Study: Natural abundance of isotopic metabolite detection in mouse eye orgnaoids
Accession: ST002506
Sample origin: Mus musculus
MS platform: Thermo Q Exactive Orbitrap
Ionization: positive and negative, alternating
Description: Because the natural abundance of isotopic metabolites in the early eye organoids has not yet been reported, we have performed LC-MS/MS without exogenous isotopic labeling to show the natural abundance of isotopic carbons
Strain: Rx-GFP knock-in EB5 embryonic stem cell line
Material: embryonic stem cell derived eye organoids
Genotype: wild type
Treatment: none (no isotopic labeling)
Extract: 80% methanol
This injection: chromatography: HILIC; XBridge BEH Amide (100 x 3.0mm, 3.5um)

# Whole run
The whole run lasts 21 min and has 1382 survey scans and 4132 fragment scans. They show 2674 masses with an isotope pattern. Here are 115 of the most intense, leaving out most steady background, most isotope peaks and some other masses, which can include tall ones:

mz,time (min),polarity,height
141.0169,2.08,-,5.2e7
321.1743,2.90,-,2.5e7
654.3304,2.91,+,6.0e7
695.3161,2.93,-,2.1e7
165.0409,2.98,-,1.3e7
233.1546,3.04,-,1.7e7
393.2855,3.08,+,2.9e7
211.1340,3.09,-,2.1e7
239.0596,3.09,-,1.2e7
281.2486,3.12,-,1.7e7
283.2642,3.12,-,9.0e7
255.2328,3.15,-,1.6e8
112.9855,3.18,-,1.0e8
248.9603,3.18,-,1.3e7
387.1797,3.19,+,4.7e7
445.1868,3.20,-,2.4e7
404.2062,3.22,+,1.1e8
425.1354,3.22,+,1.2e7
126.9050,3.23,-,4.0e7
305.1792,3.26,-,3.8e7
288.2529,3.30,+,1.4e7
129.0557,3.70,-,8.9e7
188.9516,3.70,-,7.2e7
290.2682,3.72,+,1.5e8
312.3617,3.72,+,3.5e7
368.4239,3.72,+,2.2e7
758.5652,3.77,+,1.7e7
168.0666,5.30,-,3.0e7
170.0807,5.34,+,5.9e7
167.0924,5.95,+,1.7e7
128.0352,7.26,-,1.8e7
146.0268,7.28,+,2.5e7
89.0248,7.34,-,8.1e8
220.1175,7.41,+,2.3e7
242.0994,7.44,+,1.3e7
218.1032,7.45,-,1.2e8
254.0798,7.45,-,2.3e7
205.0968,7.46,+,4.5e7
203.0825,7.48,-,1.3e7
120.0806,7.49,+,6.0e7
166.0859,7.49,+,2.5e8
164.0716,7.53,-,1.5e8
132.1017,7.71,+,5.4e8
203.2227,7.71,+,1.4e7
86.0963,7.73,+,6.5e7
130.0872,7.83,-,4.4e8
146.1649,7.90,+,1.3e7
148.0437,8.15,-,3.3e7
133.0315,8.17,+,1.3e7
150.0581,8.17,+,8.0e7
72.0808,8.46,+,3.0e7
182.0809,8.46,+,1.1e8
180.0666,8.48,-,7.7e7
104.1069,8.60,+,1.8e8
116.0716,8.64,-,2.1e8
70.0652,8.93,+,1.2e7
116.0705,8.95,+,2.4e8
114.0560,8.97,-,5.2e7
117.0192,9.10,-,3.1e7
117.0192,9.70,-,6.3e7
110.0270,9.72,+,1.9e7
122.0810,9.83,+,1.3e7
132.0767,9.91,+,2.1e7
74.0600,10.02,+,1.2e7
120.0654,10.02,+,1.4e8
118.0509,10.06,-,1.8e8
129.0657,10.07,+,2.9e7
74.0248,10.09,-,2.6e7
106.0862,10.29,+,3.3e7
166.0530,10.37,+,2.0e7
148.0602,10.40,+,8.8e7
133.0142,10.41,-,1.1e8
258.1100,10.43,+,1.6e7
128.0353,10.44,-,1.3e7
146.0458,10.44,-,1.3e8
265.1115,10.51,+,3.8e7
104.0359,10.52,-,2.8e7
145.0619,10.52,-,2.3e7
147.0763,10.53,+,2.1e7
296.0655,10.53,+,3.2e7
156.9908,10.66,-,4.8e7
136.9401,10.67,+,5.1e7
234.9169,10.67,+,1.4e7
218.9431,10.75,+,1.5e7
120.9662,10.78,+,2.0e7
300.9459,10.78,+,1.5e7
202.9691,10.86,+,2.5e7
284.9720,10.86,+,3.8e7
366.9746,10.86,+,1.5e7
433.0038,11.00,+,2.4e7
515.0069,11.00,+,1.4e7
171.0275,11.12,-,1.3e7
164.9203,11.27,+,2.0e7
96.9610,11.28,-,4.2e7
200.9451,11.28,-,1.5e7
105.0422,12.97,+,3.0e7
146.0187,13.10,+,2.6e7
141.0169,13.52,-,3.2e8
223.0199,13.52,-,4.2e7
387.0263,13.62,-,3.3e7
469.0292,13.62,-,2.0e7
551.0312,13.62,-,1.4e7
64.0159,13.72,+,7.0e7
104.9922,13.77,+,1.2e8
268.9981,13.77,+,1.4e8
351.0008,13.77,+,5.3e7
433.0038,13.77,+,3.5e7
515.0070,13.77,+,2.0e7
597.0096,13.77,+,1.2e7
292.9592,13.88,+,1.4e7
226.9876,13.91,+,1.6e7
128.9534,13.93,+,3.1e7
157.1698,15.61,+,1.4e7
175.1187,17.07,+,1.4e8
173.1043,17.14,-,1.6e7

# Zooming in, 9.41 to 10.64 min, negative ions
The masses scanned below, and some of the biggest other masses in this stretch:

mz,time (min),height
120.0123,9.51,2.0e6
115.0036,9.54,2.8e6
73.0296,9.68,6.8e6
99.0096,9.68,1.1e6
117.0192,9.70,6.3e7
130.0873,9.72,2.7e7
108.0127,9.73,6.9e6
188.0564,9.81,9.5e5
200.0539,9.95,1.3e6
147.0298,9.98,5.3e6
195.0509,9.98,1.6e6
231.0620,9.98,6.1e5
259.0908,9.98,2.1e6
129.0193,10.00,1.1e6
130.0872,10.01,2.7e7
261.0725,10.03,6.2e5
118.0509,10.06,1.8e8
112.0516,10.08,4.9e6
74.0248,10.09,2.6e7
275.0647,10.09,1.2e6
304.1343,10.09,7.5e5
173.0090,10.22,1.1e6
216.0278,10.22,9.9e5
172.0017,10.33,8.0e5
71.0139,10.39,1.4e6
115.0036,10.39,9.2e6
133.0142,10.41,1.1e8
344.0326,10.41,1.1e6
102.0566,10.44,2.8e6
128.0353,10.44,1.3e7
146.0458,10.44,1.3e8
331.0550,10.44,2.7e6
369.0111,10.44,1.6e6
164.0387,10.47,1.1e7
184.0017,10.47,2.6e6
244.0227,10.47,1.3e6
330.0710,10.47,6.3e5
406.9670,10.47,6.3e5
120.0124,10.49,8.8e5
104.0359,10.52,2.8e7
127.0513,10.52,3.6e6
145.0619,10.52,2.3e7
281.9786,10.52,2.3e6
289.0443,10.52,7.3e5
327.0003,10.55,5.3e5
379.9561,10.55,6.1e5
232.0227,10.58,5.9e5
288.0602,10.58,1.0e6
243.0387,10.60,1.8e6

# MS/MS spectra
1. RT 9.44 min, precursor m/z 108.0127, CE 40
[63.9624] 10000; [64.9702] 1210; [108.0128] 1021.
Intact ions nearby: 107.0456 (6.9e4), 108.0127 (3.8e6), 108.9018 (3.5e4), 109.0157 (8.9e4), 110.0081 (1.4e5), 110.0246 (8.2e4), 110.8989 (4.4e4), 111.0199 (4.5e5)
[M-H]- of C2H7NO2S, probably Hypotaurine, NCCS(=O)O.
Structure candidates for C2H7NO2S [M-H]-, most likely first: Hypotaurine, NCCS(=O)O, p=72% | [methyl(sulfino)amino]methane, CN(C)S(=O)O, p=13% | CCN[SH](=O)=O, p=3% | none of these, p=12%
Fragment ions: 64.9702 HO2S- (loss of C2H5N) | 108.0128 C2H6NO2S- precursor

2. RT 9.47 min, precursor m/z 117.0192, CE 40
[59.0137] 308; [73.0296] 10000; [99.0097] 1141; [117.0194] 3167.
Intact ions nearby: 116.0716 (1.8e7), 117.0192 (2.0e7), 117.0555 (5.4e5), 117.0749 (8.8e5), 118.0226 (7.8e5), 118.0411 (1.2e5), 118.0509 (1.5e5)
Likely formula C4H6O4 ([M-H]-, ion C4H5O4-).
Structure candidates for C4H6O4 [M-H]-, most likely first: Succinic acid, O=C(O)CCC(=O)O, p=45% | none of these, p=55%
Fragment ions: 73.0296 C3H5O2- (loss of CO2) | 117.0194 C4H5O4- precursor

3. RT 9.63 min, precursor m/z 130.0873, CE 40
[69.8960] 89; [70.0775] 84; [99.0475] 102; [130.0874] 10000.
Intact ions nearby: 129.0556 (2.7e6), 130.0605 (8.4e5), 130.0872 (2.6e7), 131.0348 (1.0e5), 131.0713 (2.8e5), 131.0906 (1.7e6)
Tentative composition C6H12NO2-.

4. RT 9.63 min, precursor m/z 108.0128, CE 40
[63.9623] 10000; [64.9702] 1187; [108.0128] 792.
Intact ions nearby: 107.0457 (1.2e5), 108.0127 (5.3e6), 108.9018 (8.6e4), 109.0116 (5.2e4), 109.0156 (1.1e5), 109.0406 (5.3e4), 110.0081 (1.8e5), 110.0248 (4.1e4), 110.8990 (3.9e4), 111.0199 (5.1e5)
[M-H]- of C2H7NO2S, probably Hypotaurine, NCCS(=O)O.
Structure candidates for C2H7NO2S [M-H]-, most likely first: Hypotaurine, NCCS(=O)O, p=72% | [methyl(sulfino)amino]methane, CN(C)S(=O)O, p=13% | CCN[SH](=O)=O, p=3% | none of these, p=12%
Fragment ions: 64.9702 HO2S- (loss of C2H5N) | 108.0128 C2H6NO2S- precursor

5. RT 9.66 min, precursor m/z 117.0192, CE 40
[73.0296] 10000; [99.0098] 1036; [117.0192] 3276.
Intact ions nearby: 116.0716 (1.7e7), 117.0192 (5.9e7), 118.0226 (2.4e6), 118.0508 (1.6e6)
Likely formula C4H6O4 ([M-H]-, ion C4H5O4-).
Structure candidates for C4H6O4 [M-H]-, most likely first: Succinic acid, O=C(O)CCC(=O)O, p=48% | 3-Methoxy-3-oxopropanoic acid, COC(=O)CC(=O)O, p=4% | none of these, p=48%
Fragment ions: 73.0296 C3H5O2- (loss of CO2) | 117.0192 C4H5O4- precursor

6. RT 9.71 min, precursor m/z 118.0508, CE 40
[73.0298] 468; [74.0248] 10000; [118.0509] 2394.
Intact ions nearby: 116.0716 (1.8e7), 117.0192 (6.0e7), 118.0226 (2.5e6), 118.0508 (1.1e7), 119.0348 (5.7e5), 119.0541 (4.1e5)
Likely formula C4H9NO3 ([M-H]-, ion C4H8NO3-).
Structure candidates for C4H9NO3 [M-H]-, most likely first: threonine, CC(O)C(N)C(=O)O, p=34% | O-methylserine, COCC(N)C(=O)O, p=12% | 2,3-dihydroxybutanamide, CC(O)C(O)C(N)=O, p=4% | none of these, p=50%
Fragment ions: 73.0298 C3H5O2- (loss of CH3NO) | 74.0248 C2H4NO2- (loss of C2H4O) | 118.0509 C4H8NO3- precursor

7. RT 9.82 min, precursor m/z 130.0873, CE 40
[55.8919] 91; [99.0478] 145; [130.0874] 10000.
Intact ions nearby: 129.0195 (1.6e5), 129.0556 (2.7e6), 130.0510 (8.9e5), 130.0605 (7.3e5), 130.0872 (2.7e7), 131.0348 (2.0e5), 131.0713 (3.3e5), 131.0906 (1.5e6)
The ion is C6H12NO2-. A better scan would help confirm this.

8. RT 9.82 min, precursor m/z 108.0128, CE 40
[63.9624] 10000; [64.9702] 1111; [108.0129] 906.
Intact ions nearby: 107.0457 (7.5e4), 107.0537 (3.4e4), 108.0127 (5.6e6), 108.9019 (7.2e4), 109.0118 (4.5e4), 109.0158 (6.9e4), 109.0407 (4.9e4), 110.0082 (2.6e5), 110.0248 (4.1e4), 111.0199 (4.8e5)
[M-H]- of C2H7NO2S, probably Hypotaurine, NCCS(=O)O.
Structure candidates for C2H7NO2S [M-H]-, most likely first: Hypotaurine, NCCS(=O)O, p=72% | [methyl(sulfino)amino]methane, CN(C)S(=O)O, p=13% | CCN[SH](=O)=O, p=3% | none of these, p=12%
Fragment ions: 64.9702 HO2S- (loss of C2H5N) | 108.0129 C2H6NO2S- precursor

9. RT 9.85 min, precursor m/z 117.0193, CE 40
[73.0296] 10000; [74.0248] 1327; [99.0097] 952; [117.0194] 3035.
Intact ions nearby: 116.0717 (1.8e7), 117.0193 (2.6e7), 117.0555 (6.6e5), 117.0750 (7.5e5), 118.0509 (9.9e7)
[M-H]- of C4H6O4, probably Succinic acid, O=C(O)CCC(=O)O.
Structure candidates for C4H6O4 [M-H]-, most likely first: Succinic acid, O=C(O)CCC(=O)O, p=83% | none of these, p=17%
Fragment ions: 73.0296 C3H5O2- (loss of CO2) | 99.0097 C4H3O3- (loss of H2O) | 117.0194 C4H5O4- precursor

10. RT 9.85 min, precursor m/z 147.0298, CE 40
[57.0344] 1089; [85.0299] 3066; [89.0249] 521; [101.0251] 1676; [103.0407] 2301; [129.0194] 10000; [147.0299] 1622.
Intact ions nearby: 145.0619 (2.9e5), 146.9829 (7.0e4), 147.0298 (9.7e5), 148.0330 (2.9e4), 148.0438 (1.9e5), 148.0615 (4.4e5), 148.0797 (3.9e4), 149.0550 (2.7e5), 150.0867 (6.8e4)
Neutral formula C5H8O5 ([M-H]-); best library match 2-Hydroxyglutaric acid, SMILES O=C(O)CCC(O)C(=O)O. Alternative with the same formula: 3-Hydroxyglutaric acid (O=C(O)CC(O)CC(=O)O). (Organic acids and derivatives / Hydroxy acids and derivatives).
Fragment ions: 57.0344 C3H5O- (loss of C2H2O4) | 85.0299 C4H5O2- (loss of CH2O3) | 101.0251 C4H5O3- (loss of CH2O2) | 103.0407 C4H7O3- (loss of CO2) | 129.0194 C5H5O4- (loss of H2O) | 147.0299 C5H7O5- precursor

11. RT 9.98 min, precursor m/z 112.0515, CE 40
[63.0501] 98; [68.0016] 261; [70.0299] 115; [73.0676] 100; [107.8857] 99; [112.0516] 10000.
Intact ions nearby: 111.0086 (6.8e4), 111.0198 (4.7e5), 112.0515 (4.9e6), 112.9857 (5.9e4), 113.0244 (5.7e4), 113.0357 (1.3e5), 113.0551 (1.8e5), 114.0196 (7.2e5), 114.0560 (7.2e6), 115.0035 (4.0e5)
Likely formula C4H7N3O ([M-H]-, ion C4H6N3O-).
Fragment ions: 68.0016 C2N2O-• | 70.0299 C3H4NO- (loss of CH2N2) | 112.0516 C4H6N3O- precursor

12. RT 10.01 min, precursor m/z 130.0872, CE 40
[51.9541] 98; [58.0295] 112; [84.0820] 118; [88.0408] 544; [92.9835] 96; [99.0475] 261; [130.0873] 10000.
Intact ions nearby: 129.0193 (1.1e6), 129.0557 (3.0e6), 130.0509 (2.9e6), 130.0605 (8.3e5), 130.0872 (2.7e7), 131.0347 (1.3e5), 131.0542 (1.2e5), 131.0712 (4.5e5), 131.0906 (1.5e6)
The ion is C6H12NO2-.
Fragment ions: 58.0295 C2H4NO- (loss of C4H8O) | 84.0820 C5H10N- (loss of CH2O2) | 88.0408 C3H6NO2- (loss of C3H6) | 130.0873 C6H12NO2- precursor

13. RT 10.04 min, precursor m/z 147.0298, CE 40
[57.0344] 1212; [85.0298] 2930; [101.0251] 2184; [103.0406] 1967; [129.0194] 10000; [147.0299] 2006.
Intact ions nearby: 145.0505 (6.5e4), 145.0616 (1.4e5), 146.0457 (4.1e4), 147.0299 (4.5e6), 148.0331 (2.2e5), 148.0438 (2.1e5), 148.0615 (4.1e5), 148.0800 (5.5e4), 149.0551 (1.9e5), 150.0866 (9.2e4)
Neutral formula C5H8O5 ([M-H]-); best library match 2-Hydroxyglutaric acid, SMILES OC(=O)CCC(O)C(=O)O. Ambiguous: 3-Hydroxyglutaric acid (O=C(O)CC(O)CC(=O)O) fits too. Class: Hydroxy acids and derivatives.
Fragment ions: 57.0344 C3H5O- (loss of C2H2O4) | 85.0298 C4H5O2- (loss of CH2O3) | 101.0251 C4H5O3- (loss of CH2O2) | 103.0406 C4H7O3- (loss of CO2) | 129.0194 C5H5O4- (loss of H2O) | 147.0299 C5H7O5- precursor

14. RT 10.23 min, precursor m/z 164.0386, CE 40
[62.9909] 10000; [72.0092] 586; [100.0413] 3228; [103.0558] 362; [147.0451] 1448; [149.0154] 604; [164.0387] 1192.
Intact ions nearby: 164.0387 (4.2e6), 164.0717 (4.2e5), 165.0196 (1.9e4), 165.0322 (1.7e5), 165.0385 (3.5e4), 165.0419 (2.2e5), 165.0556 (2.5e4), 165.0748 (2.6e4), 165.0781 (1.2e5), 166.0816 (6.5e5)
The ion is C5H10NO3S-. Class: Carboxylic acids and derivatives.
Fragment ions: 62.9909 CH3OS- | 72.0092 C2H2NO2- (loss of C3H8OS) | 164.0387 C5H10NO3S- precursor

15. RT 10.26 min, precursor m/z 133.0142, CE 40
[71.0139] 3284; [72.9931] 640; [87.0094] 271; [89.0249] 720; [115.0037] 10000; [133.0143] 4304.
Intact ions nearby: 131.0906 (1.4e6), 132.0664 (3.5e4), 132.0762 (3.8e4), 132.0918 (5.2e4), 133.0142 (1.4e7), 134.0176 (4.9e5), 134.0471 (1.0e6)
Level 2: Malic acid | C4H6O5 | [M-H]- | O=C(O)CC(O)C(=O)O. Class: Hydroxy acids and derivatives.
Fragment ions: 71.0139 C3H3O2- (loss of CH2O3) | 72.9931 C2HO3- (loss of C2H4O2) | 87.0094 C3H3O3- (loss of CH2O2) | 89.0249 C3H5O3- (loss of CO2) | 115.0037 C4H3O4- (loss of H2O) | 133.0143 C4H5O5- precursor

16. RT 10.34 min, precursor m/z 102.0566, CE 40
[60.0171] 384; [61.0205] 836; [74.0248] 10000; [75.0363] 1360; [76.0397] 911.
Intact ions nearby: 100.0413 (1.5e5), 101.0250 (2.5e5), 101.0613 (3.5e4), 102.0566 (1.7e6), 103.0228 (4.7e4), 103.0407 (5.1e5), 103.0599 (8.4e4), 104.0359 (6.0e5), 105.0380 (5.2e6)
Precursor loses C2H4 to 74.0248. Low-mass fragments fit 74.0248 C2H4NO2-.

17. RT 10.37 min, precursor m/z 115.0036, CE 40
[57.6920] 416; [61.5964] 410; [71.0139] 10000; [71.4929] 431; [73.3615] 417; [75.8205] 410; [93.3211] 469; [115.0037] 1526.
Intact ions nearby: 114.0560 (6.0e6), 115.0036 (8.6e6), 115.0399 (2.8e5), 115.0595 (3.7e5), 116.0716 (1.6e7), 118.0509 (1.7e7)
Appears at about the same time as scan 15, and the two masses fit one molecule, C4H6O5, as [M-H]- there and [M-H-H2O]- here. [M-H-H2O]- of C4H6O5, probably Malic acid, O=C(O)CC(O)C(=O)O. Another ion of the same compound would help confirm this.
Fragment ions: 71.0139 C3H3O2- (loss of CO2) | 115.0037 C4H3O4- precursor

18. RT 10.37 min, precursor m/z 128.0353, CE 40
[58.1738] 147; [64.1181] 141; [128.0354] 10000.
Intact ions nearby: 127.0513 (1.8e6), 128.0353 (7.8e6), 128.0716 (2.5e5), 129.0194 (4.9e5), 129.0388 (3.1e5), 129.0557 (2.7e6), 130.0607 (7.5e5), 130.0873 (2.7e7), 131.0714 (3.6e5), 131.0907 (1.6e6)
The ion is C5H6NO3-. Another ion of the same compound would help confirm this.

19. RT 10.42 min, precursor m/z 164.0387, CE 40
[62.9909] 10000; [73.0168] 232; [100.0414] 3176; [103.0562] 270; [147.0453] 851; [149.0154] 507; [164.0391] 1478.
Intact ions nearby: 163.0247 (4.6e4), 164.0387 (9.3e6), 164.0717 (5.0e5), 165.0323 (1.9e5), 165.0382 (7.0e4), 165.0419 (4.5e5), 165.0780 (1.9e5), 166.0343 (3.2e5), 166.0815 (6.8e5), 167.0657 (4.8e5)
The ion is C5H10NO3S-. Class: Carboxylic acids and derivatives.
Fragment ions: 62.9909 CH3OS- | 164.0391 C5H10NO3S- precursor

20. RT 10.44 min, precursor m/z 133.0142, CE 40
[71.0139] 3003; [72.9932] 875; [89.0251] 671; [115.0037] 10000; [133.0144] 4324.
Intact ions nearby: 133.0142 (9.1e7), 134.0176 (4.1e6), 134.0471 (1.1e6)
[M-H]- of C4H6O5, probably Malic acid, O=C(O)CC(O)C(=O)O. Class: Hydroxy acids and derivatives.
Structure candidates for C4H6O5 [M-H]-, most likely first: Malic acid, O=C(O)CC(O)C(=O)O, p=83% | 2,3-dihydroxy-4-oxobutanoic acid, O=CC(O)C(O)C(=O)O, p=3% | none of these, p=14%
Fragment ions: 71.0139 C3H3O2- (loss of CH2O3) | 72.9932 C2HO3- (loss of C2H4O2) | 89.0251 C3H5O3- (loss of CO2) | 115.0037 C4H3O4- (loss of H2O) | 133.0144 C4H5O5- precursor

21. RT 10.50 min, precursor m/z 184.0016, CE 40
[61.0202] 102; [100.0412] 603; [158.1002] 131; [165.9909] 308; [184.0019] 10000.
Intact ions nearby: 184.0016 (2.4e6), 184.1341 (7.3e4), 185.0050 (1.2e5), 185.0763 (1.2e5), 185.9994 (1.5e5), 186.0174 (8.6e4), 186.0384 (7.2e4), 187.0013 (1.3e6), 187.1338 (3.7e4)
Tentative composition C3H7NO6P-.

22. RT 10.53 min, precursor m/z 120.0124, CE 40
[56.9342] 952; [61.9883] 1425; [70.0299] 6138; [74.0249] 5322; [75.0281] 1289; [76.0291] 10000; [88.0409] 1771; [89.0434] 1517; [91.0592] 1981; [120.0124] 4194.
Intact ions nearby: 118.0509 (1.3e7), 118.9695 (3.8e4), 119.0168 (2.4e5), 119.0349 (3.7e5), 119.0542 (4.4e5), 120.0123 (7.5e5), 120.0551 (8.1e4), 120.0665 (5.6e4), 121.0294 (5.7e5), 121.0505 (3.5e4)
The ion is C3H6NO2S-.

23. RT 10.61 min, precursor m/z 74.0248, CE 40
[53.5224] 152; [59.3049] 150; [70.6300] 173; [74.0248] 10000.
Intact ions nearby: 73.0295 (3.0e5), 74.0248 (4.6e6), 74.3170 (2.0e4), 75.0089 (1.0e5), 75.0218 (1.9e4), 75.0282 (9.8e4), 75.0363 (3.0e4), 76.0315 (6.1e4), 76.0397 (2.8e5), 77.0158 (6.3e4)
This mass peaks at the same time as that of scan 6, whose fragments include this mass, so it may be a piece broken off in the ion source. Going by this scan only: The ion is C2H4NO2-. May be an in-source fragment.

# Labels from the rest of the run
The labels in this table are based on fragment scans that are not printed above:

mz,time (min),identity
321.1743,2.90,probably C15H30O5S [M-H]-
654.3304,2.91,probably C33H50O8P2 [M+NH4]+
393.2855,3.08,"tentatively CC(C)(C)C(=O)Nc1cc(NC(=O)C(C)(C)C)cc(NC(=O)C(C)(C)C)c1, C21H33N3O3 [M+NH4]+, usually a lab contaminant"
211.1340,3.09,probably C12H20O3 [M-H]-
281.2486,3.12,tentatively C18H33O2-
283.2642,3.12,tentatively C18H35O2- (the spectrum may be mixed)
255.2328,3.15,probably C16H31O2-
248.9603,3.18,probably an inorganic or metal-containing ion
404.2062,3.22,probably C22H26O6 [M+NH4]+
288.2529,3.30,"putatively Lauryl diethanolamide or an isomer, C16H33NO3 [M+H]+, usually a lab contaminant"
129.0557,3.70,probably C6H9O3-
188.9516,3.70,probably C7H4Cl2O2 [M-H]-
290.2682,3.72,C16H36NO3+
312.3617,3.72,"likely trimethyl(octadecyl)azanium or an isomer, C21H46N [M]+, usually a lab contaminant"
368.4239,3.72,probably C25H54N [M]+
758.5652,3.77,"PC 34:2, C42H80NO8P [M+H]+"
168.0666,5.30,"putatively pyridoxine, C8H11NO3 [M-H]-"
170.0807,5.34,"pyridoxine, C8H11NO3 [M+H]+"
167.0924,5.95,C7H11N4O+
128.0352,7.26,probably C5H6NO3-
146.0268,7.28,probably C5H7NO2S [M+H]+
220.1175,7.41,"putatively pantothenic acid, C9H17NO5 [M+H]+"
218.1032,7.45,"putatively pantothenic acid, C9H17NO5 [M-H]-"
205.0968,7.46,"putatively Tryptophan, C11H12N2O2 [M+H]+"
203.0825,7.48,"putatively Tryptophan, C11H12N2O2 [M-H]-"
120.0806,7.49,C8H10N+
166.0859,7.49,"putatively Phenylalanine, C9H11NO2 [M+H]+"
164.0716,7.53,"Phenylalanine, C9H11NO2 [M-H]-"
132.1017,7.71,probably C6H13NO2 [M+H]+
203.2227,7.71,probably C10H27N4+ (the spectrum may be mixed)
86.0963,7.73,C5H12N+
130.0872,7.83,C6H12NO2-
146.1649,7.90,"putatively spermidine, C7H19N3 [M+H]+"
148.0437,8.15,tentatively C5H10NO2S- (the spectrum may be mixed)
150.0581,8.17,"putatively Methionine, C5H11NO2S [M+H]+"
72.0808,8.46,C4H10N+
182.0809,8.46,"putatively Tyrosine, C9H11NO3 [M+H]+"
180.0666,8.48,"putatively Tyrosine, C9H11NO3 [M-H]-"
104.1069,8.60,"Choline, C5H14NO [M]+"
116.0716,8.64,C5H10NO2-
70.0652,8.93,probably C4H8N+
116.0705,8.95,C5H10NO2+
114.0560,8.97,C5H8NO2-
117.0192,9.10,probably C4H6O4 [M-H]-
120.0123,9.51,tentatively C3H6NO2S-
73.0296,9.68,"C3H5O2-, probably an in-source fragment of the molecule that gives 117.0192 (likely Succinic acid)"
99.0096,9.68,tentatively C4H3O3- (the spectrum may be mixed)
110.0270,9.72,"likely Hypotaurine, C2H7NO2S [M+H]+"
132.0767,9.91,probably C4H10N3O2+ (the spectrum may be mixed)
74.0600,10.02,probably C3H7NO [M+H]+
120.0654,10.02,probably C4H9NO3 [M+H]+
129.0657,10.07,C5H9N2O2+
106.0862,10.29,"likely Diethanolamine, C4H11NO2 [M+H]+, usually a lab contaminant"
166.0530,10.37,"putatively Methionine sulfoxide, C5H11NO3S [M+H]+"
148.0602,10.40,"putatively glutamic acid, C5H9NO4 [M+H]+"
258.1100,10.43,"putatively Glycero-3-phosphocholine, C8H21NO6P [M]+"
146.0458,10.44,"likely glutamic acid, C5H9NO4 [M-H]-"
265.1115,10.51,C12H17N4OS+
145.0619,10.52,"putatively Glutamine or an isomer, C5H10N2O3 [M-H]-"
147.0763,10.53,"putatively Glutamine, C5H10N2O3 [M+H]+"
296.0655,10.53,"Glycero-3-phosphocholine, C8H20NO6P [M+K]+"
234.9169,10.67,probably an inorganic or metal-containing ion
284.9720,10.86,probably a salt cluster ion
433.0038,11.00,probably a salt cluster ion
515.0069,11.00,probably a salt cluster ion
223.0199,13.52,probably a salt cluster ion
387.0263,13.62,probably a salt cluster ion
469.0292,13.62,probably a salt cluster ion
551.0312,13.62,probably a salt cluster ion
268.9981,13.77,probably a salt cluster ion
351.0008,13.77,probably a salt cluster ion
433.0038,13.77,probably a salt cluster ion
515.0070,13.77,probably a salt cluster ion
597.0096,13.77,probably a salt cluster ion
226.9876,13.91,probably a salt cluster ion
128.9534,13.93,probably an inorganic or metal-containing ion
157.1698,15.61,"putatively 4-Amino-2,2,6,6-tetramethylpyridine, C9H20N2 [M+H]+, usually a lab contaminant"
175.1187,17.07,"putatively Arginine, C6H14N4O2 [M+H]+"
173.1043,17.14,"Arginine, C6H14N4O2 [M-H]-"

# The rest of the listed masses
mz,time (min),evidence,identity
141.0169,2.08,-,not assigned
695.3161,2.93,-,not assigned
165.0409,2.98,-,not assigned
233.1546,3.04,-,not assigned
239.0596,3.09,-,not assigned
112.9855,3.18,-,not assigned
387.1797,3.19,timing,probably [M+H]+ of the molecule that gives 404.2062 (C22H26O6)
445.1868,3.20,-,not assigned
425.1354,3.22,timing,probably [M+K]+ of the molecule that gives 404.2062 (C22H26O6)
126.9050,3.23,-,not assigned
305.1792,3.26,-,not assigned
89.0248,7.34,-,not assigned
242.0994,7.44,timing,probably [M+Na]+ of the molecule that gives 220.1175 (putatively pantothenic acid)
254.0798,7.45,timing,probably [M+Cl]- of the molecule that gives 218.1032 (putatively pantothenic acid)
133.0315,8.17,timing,probably [M+H-NH3]+ of the molecule that gives 150.0581 (putatively Methionine)
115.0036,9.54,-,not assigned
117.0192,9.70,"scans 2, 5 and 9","likely Succinic acid, C4H6O4 [M-H]-"
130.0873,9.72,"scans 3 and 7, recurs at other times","tentatively C6H12NO2- (perhaps background, or a peak's tail)"
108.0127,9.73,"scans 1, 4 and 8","likely Hypotaurine, C2H7NO2S [M-H]-"
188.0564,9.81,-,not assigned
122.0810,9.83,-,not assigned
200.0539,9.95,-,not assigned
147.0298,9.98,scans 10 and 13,"putatively 2-Hydroxyglutaric acid or an isomer, C5H8O5 [M-H]-"
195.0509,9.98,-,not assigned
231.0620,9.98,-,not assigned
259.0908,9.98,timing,probably [2M+Na-2H]- of the molecule that gives 118.0509 (C4H9NO3)
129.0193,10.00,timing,probably [M-H-H2O]- of the molecule that gives 147.0298 (putatively 2-Hydroxyglutaric acid or an isomer)
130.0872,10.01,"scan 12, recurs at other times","C6H12NO2- (perhaps background, or a peak's tail)"
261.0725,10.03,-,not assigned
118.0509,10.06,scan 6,probably C4H9NO3 [M-H]-
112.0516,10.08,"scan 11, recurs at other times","probably C4H7N3O [M-H]- (perhaps background, or a peak's tail)"
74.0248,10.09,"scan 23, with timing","C2H4NO2-, probably an in-source fragment of the molecule that gives 118.0509 (C4H9NO3)"
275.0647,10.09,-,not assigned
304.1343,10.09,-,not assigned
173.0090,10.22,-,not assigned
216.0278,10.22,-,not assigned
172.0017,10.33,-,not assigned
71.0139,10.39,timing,probably an in-source fragment of the molecule that gives 133.0142 (putatively Malic acid)
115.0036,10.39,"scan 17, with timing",probably [M-H-H2O]- of the molecule that gives 133.0142 (putatively Malic acid)
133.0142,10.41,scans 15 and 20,"putatively Malic acid, C4H6O5 [M-H]-"
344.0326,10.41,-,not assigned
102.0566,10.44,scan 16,not assigned
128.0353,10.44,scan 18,probably C5H6NO3-
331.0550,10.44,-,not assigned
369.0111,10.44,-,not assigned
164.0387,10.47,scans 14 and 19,C5H10NO3S-
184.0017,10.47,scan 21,tentatively C3H7NO6P-
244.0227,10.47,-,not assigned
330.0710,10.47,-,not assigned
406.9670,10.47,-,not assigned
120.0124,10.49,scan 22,probably C3H6NO2S-
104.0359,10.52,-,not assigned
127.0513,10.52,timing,probably [M-H-H2O]- of the molecule that gives 145.0619 (putatively Glutamine or an isomer)
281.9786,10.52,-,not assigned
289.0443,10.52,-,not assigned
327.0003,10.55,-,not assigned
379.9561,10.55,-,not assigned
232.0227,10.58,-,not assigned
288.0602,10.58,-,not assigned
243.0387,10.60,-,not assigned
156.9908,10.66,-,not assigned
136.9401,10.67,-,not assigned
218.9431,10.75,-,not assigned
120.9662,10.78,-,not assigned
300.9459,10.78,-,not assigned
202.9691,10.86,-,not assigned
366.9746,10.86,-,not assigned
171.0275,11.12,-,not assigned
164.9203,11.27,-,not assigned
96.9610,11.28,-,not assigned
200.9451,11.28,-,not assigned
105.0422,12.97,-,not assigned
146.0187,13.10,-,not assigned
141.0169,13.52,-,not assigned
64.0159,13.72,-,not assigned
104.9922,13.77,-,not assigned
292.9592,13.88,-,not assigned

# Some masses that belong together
- At 3.22 min, 3 masses probably come from one molecule, C22H26O6: 404.2062 [M+NH4]+, 387.1797 [M+H]+ and 425.1354 [M+K]+.
- At 7.41 min, 2 masses probably come from one molecule, putatively pantothenic acid (C9H17NO5): 220.1175 [M+H]+ and 242.0994 [M+Na]+.
- At 7.45 min, 2 masses probably come from one molecule, putatively pantothenic acid (C9H17NO5): 218.1032 [M-H]- and 254.0798 [M+Cl]-.
- At 8.17 min, 2 masses probably come from one molecule, putatively Methionine (C5H11NO2S): 150.0581 [M+H]+ and 133.0315 [M+H-NH3]+.
- At 9.70 min, 2 masses probably come from one molecule, likely Succinic acid (C4H6O4): 117.0192 [M-H]- and 73.0296 fragment.
- At 9.98 min, 2 masses probably come from one molecule, putatively 2-Hydroxyglutaric acid or an isomer (C5H8O5): 147.0298 [M-H]- and 129.0193 [M-H-H2O]-.
- At 10.06 min, 3 masses probably come from one molecule, C4H9NO3: 118.0509 [M-H]-, 259.0908 [2M+Na-2H]- and 74.0248 fragment.
- At 10.41 min, 3 masses probably come from one molecule, putatively Malic acid (C4H6O5): 133.0142 [M-H]-, 115.0036 [M-H-H2O]- and 71.0139 fragment.
- At 10.52 min, 2 masses probably come from one molecule, putatively Glutamine or an isomer (C5H10N2O3): 145.0619 [M-H]- and 127.0513 [M-H-H2O]-.